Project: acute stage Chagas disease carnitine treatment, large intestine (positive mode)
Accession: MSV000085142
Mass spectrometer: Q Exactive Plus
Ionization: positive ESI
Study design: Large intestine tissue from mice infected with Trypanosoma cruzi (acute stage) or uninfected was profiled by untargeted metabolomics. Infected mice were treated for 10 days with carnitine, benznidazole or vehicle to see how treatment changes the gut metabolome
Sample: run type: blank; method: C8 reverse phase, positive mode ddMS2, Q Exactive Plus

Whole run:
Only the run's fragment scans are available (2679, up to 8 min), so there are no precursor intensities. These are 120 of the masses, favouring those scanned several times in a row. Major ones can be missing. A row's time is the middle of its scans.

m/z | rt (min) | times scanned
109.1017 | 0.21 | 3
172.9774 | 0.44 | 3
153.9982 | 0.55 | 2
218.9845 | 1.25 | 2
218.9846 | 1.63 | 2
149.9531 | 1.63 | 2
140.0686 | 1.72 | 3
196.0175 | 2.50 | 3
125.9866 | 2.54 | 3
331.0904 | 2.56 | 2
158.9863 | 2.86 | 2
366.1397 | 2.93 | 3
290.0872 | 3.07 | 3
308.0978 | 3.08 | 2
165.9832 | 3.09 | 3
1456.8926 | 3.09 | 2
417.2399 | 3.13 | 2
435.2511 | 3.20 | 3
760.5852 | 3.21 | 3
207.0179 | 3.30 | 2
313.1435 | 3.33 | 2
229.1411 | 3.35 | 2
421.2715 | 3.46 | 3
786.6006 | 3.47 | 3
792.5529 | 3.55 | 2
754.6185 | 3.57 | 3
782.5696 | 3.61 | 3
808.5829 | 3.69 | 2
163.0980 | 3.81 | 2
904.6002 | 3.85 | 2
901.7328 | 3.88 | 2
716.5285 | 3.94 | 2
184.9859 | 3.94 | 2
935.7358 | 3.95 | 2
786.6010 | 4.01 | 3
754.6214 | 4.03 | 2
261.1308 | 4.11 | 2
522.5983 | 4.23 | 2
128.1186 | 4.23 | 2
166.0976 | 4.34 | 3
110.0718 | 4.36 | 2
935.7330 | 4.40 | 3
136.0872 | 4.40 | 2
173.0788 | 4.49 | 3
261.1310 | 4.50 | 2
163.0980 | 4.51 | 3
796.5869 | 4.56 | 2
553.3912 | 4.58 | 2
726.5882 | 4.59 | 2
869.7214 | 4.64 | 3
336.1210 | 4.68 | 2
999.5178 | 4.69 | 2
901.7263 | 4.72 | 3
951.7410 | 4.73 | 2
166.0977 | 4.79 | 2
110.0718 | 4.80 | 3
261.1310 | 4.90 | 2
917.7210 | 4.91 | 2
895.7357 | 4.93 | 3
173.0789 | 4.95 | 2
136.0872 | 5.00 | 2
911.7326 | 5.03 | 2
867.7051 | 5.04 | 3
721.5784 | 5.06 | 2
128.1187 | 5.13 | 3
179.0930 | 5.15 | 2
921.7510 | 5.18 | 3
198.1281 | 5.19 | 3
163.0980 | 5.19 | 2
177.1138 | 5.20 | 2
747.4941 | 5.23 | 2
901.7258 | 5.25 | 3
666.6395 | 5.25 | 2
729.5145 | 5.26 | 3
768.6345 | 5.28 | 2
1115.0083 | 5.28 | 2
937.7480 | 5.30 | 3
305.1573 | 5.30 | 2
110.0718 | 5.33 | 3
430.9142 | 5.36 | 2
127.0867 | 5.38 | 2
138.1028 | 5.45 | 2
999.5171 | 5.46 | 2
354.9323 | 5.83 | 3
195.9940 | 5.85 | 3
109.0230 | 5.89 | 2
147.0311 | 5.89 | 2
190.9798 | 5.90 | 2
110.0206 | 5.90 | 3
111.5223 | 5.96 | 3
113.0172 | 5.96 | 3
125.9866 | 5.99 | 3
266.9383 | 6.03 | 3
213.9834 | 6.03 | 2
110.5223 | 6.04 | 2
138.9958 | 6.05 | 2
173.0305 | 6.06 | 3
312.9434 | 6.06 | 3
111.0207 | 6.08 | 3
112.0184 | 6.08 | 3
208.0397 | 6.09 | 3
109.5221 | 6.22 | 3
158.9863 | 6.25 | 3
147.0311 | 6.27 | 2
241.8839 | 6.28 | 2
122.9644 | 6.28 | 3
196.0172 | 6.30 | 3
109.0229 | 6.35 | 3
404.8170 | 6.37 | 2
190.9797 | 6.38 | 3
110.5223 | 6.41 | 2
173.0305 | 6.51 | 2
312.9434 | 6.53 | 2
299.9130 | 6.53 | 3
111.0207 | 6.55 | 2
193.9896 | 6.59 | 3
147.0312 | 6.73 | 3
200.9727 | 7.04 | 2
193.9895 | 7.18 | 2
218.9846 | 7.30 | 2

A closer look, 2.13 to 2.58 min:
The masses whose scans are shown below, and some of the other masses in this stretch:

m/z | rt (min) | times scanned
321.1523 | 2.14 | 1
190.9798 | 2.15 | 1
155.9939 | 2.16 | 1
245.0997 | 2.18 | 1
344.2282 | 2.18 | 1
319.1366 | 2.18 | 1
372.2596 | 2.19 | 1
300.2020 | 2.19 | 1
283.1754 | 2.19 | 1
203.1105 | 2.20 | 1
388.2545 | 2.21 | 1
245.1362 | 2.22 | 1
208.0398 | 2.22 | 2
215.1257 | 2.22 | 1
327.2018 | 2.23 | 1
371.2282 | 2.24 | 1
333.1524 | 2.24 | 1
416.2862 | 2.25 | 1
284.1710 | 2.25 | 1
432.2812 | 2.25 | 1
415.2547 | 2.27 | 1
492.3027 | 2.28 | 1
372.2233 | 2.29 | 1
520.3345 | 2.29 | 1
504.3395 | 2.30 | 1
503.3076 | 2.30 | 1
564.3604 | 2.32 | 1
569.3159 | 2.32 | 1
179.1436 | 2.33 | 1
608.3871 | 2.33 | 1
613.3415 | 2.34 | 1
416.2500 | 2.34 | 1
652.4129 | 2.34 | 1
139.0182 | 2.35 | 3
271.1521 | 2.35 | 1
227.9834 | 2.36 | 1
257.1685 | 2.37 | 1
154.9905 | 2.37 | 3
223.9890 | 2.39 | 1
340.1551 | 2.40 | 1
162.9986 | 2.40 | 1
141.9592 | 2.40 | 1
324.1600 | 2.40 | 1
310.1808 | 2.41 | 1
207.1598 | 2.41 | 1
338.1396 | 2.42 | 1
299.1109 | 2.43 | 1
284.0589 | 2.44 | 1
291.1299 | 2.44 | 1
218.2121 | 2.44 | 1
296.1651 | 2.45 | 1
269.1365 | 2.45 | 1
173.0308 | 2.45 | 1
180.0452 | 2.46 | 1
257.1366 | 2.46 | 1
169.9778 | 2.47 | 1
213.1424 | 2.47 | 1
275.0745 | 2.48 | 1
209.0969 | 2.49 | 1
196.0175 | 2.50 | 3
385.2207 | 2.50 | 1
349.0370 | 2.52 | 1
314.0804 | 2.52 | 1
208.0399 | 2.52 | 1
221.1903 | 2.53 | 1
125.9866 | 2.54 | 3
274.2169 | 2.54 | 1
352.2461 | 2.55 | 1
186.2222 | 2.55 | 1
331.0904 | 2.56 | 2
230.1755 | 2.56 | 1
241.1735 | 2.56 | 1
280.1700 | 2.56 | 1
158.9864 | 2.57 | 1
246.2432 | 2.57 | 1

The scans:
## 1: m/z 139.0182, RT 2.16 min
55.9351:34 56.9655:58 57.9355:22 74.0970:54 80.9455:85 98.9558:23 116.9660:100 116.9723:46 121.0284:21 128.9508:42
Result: Likely inorganic or metal-containing ion. A better scan would help confirm this. (p = 0.78)

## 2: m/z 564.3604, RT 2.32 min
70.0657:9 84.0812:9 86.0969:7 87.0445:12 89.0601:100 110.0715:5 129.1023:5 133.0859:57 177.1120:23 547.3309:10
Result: Composition C24H54NO13+; not identified further. (p = 1.00) Likely class: Organooxygen compounds.

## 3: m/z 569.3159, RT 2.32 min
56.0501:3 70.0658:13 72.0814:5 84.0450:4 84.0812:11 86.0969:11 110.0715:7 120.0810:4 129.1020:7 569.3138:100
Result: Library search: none. Tentative formulas, best first: C31H45N4O4S+ 0.08. Fragments with one fitting formula: 110.0715 C5H8N3+, 86.0969 C5H12N+, 84.0812 C5H10N+, 72.0814 C4H10N+, 70.0658 C4H8N+. Commonly read as 110.0715 (histidine immonium), 86.0969 (leucine or isoleucine immonium), 84.0812 (lysine or pipecolate immonium), though other structures fit.

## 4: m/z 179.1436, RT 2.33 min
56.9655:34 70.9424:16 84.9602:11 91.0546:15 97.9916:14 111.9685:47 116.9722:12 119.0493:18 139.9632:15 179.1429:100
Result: Composition C12H19O+; not identified further. A better scan would help confirm this. Much of the strong signal is not assigned to this ion.

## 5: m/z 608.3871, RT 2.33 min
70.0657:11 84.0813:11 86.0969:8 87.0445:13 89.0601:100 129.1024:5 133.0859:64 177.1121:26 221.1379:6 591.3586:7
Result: Composition C26H58NO14+; not identified further. (p = 0.99) Likely class: Organooxygen compounds.

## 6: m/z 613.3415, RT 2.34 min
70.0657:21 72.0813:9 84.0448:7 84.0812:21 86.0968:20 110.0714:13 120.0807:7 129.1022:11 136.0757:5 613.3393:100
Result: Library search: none. No formula scored well. Fragments with one fitting formula: 110.0714 C5H8N3+, 86.0968 C5H12N+, 84.0812 C5H10N+, 72.0813 C4H10N+, 70.0657 C4H8N+. Commonly read as 110.0714 (histidine immonium), 86.0968 (leucine or isoleucine immonium), 84.0812 (lysine or pipecolate immonium), though other structures fit.

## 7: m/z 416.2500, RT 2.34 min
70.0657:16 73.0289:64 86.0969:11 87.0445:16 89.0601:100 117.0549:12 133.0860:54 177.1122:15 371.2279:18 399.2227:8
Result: Likely formula C17H34O10 ([M+NH4]+, ion C17H38NO10+). (p = 0.86). Likely class: Carboxylic acids and derivatives.
Chance of each structure for C17H34O10 [M+NH4]+:
  O=COCCOCCOCCOCCOCCOCCOCCOCCO (in silico) 0.21
  none of these 0.79

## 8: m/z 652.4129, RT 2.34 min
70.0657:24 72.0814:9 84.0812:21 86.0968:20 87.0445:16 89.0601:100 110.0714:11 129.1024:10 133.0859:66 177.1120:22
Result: Ion formula probably C28H62NO15+. (p = 0.90) Likely class: Organooxygen compounds.

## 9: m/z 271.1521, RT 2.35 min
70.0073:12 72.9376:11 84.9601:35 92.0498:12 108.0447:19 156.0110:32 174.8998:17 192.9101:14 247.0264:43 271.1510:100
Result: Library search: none. No formula scored well. Fragments with one fitting formula: 108.0447 C6H6NO+, 92.0498 C6H6N+.

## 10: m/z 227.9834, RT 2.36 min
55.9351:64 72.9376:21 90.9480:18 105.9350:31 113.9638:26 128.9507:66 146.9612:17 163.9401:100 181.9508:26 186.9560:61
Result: Likely inorganic or metal-containing ion. (p = 0.80)

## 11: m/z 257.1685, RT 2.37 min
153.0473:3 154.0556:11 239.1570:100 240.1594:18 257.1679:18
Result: Ion formula probably C13H25N2OS+.

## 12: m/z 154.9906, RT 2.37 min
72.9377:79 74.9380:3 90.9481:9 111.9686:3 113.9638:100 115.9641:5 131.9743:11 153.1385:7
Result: Likely inorganic or metal-containing ion. (p = 0.80)

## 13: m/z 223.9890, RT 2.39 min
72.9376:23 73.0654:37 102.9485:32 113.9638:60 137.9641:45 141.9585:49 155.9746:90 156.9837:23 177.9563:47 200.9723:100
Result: Likely inorganic or metal-containing ion. (p = 0.80)

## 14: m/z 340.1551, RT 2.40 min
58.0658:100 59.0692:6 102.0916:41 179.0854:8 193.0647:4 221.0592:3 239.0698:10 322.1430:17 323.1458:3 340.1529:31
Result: Assigned ions: 239.0698 C15H11O3+, 179.0854 C14H11+, 102.0916 C5H12NO+, 58.0658 C3H8N+. Best formula C20H21NO4 as [M+H]+; not identified further.

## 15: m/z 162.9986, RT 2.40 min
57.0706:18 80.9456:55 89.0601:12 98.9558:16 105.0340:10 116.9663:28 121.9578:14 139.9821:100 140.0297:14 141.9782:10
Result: Likely inorganic or metal-containing ion. (p = 0.80)

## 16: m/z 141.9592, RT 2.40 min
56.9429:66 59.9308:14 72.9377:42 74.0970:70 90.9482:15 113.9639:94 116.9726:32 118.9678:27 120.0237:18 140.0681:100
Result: Reads as iron adduct ion (FeC3H4NO2+). (p = 0.97)

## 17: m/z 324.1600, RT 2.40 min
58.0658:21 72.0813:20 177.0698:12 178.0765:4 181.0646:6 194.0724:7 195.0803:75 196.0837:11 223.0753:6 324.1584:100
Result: Likely formula C20H21NO3 ([M+H]+, ion C20H22NO3+). (p = 0.71)

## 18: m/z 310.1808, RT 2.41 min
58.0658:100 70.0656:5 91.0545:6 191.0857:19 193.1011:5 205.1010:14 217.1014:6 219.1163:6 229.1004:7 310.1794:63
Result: Composition C20H24NO2+; not identified further. (p = 1.00)

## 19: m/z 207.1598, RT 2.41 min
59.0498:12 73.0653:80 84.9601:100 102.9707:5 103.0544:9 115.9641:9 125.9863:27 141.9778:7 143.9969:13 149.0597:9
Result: Likely formula C10H22O4 ([M+H]+, ion C10H23O4+). Much of the strong signal is not assigned to this ion.

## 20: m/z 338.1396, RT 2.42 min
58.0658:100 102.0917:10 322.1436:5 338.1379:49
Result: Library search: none. Tentative formulas, best first: C20H20NO4+ 0.89. Fragments with one fitting formula: 102.0917 C5H12NO+, 58.0658 C3H8N+.

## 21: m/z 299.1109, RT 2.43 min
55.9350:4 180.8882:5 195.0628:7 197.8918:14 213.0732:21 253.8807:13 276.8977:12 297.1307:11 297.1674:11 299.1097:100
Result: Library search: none. No formula scored well.

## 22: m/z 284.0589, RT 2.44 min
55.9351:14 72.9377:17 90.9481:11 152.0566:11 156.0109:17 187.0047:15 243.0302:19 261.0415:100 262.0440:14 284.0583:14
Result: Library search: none. No formula scored well.

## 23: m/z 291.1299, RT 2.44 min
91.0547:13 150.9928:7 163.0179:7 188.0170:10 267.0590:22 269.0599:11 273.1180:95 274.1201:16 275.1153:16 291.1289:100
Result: Ion formula probably C10H19N4O6+. The call may need more than this one scan.

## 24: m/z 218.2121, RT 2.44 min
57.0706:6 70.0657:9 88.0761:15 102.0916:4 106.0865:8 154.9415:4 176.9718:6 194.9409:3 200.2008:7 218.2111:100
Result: Tentatively 2-[2-hydroxyethyl(octyl)amino]ethanol, CCCCCCCCN(CCO)CCO (C12H27NO2, [M+H]+). (p = 0.56). Likely class: Organonitrogen compounds.
Chance of each structure:
  2-[2-hydroxyethyl(octyl)amino]ethanol, CCCCCCCCN(CCO)CCO as [M+H]+ 0.56
  Dodecanoic acid, CCCCCCCCCCCC(=O)O as [M+NH4]+ 0.07
  none of these 0.37

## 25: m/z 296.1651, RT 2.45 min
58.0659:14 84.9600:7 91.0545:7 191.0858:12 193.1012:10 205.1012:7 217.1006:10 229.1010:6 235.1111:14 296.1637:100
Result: Composition C19H22NO2+; not identified further. (p = 0.98)

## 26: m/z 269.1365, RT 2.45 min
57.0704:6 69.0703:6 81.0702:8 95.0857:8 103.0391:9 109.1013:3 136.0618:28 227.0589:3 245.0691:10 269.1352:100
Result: Ion formula probably C12H22NaO5+. The call may need more than this one scan.

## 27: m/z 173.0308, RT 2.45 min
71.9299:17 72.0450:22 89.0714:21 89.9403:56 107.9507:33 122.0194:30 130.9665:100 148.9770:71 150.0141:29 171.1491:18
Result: Likely inorganic or metal-containing ion. (p = 0.80)

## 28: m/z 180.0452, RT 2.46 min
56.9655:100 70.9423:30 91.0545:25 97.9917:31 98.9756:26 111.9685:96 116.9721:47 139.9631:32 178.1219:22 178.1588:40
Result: Likely inorganic or metal-containing ion. (p = 0.80)

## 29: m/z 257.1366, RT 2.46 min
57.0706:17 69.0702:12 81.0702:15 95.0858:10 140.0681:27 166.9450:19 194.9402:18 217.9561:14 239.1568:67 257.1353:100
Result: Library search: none. No formula scored well. Fragments with one fitting formula: 95.0858 C7H11+, 81.0702 C6H9+, 69.0702 C5H9+, 57.0706 C4H9+.

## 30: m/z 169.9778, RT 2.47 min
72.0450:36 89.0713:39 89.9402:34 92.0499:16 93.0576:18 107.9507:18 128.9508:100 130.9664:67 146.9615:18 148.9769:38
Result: Likely inorganic or metal-containing ion. (p = 0.80)

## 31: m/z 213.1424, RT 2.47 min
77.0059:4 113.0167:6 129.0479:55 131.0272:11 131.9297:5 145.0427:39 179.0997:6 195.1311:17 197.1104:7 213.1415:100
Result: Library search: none. No formula scored well. Precursor loses H2O to 195.1311.

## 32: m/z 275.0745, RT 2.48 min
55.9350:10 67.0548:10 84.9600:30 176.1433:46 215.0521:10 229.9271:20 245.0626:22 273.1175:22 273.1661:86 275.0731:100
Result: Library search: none. No formula scored well. Fragments with one fitting formula: 67.0548 C5H7+.

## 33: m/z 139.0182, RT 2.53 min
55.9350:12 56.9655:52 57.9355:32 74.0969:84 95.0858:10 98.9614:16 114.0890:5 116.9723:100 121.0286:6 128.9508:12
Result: Likely inorganic or metal-containing ion. A better scan would help confirm this. (p = 0.78)

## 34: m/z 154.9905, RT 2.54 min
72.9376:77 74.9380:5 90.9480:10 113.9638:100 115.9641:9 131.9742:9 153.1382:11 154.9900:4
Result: Likely inorganic or metal-containing ion. (p = 0.80)

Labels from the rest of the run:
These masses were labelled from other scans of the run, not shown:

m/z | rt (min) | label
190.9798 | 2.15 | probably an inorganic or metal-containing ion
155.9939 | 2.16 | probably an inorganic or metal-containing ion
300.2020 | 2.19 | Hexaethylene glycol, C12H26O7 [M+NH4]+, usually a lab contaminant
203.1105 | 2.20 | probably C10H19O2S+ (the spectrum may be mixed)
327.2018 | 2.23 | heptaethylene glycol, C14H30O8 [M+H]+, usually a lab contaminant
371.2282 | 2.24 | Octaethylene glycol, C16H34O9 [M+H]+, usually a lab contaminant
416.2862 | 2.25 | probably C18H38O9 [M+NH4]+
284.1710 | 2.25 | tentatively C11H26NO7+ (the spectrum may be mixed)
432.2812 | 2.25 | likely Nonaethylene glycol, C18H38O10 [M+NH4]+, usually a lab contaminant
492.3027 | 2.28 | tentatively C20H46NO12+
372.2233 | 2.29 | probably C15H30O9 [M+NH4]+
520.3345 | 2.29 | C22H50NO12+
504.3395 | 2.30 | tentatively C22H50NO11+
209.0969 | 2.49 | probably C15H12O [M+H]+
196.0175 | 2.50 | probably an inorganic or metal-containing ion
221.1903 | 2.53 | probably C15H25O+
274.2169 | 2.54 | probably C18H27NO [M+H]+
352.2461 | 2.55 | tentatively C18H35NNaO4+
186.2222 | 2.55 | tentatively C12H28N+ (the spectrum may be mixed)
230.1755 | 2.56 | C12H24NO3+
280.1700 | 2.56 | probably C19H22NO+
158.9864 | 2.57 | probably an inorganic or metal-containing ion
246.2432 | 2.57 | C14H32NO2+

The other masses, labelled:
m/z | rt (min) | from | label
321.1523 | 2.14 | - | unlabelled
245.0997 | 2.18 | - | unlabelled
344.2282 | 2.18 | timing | probably [M+NH4]+ of the molecule that gives 327.2018 (heptaethylene glycol), usually a lab contaminant
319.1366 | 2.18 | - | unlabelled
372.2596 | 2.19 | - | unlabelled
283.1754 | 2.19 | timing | probably [M+H]+ of the molecule that gives 300.2020 (Hexaethylene glycol), usually a lab contaminant
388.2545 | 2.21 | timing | probably [M+NH4]+ of the molecule that gives 371.2282 (Octaethylene glycol), usually a lab contaminant
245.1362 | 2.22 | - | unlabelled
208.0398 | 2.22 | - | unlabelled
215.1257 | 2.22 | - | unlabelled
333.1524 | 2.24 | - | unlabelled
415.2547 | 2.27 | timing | probably [M+H]+ of the molecule that gives 432.2812 (likely Nonaethylene glycol), usually a lab contaminant
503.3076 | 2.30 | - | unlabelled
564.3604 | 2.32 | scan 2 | C24H54NO13+
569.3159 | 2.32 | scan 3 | unlabelled
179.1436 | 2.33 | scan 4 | probably C12H19O+ (the spectrum may be mixed)
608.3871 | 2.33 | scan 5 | C26H58NO14+
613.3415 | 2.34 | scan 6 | unlabelled
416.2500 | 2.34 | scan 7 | probably C17H34O10 [M+NH4]+
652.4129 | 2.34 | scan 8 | tentatively C28H62NO15+
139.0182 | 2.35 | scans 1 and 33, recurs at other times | probably an inorganic or metal-containing ion (perhaps background, or a peak's tail)
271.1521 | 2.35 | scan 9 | unlabelled
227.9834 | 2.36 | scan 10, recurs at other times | probably an inorganic or metal-containing ion (perhaps background, or a peak's tail)
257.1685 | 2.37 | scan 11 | tentatively C13H25N2OS+
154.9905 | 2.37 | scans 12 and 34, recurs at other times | probably an inorganic or metal-containing ion (perhaps background, or a peak's tail)
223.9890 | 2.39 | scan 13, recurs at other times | probably an inorganic or metal-containing ion (perhaps background, or a peak's tail)
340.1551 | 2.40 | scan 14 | probably C20H21NO4 [M+H]+
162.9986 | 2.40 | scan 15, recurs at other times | probably an inorganic or metal-containing ion (perhaps background, or a peak's tail)
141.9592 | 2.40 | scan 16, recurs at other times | probably an iron adduct ion (perhaps background, or a peak's tail)
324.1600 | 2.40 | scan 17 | probably C20H21NO3 [M+H]+
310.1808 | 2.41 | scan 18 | C20H24NO2+
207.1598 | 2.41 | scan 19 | probably C10H22O4 [M+H]+ (the spectrum may be mixed)
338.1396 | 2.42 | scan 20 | unlabelled
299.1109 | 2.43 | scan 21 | unlabelled
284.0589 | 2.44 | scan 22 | unlabelled
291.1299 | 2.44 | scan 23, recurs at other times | tentatively C10H19N4O6+ (perhaps background, or a peak's tail)
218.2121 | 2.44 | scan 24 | tentatively 2-[2-hydroxyethyl(octyl)amino]ethanol, C12H27NO2 [M+H]+, usually a lab contaminant
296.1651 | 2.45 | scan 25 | C19H22NO2+
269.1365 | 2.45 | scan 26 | tentatively C12H22NaO5+
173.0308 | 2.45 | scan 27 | probably an inorganic or metal-containing ion
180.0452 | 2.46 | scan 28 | probably an inorganic or metal-containing ion
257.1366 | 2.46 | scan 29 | unlabelled
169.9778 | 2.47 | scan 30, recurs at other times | probably an inorganic or metal-containing ion (perhaps background, or a peak's tail)
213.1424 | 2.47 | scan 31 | unlabelled
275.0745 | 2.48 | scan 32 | unlabelled
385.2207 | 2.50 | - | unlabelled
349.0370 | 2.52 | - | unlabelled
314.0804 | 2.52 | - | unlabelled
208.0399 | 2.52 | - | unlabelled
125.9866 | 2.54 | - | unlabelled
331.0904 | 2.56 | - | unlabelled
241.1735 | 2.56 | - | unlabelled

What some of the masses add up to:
- At 2.19 min, 2 masses probably come from one molecule, Hexaethylene glycol (C12H26O7), usually a lab contaminant: 300.2020 [M+NH4]+ and 283.1754 [M+H]+.
- At 2.23 min, 2 masses probably come from one molecule, heptaethylene glycol (C14H30O8), usually a lab contaminant: 327.2018 [M+H]+ and 344.2282 [M+NH4]+.
- At 2.24 min, 2 masses probably come from one molecule, Octaethylene glycol (C16H34O9), usually a lab contaminant: 371.2282 [M+H]+ and 388.2545 [M+NH4]+.
- At 2.25 min, 2 masses probably come from one molecule, likely Nonaethylene glycol (C18H38O10), usually a lab contaminant: 432.2812 [M+NH4]+ and 415.2547 [M+H]+.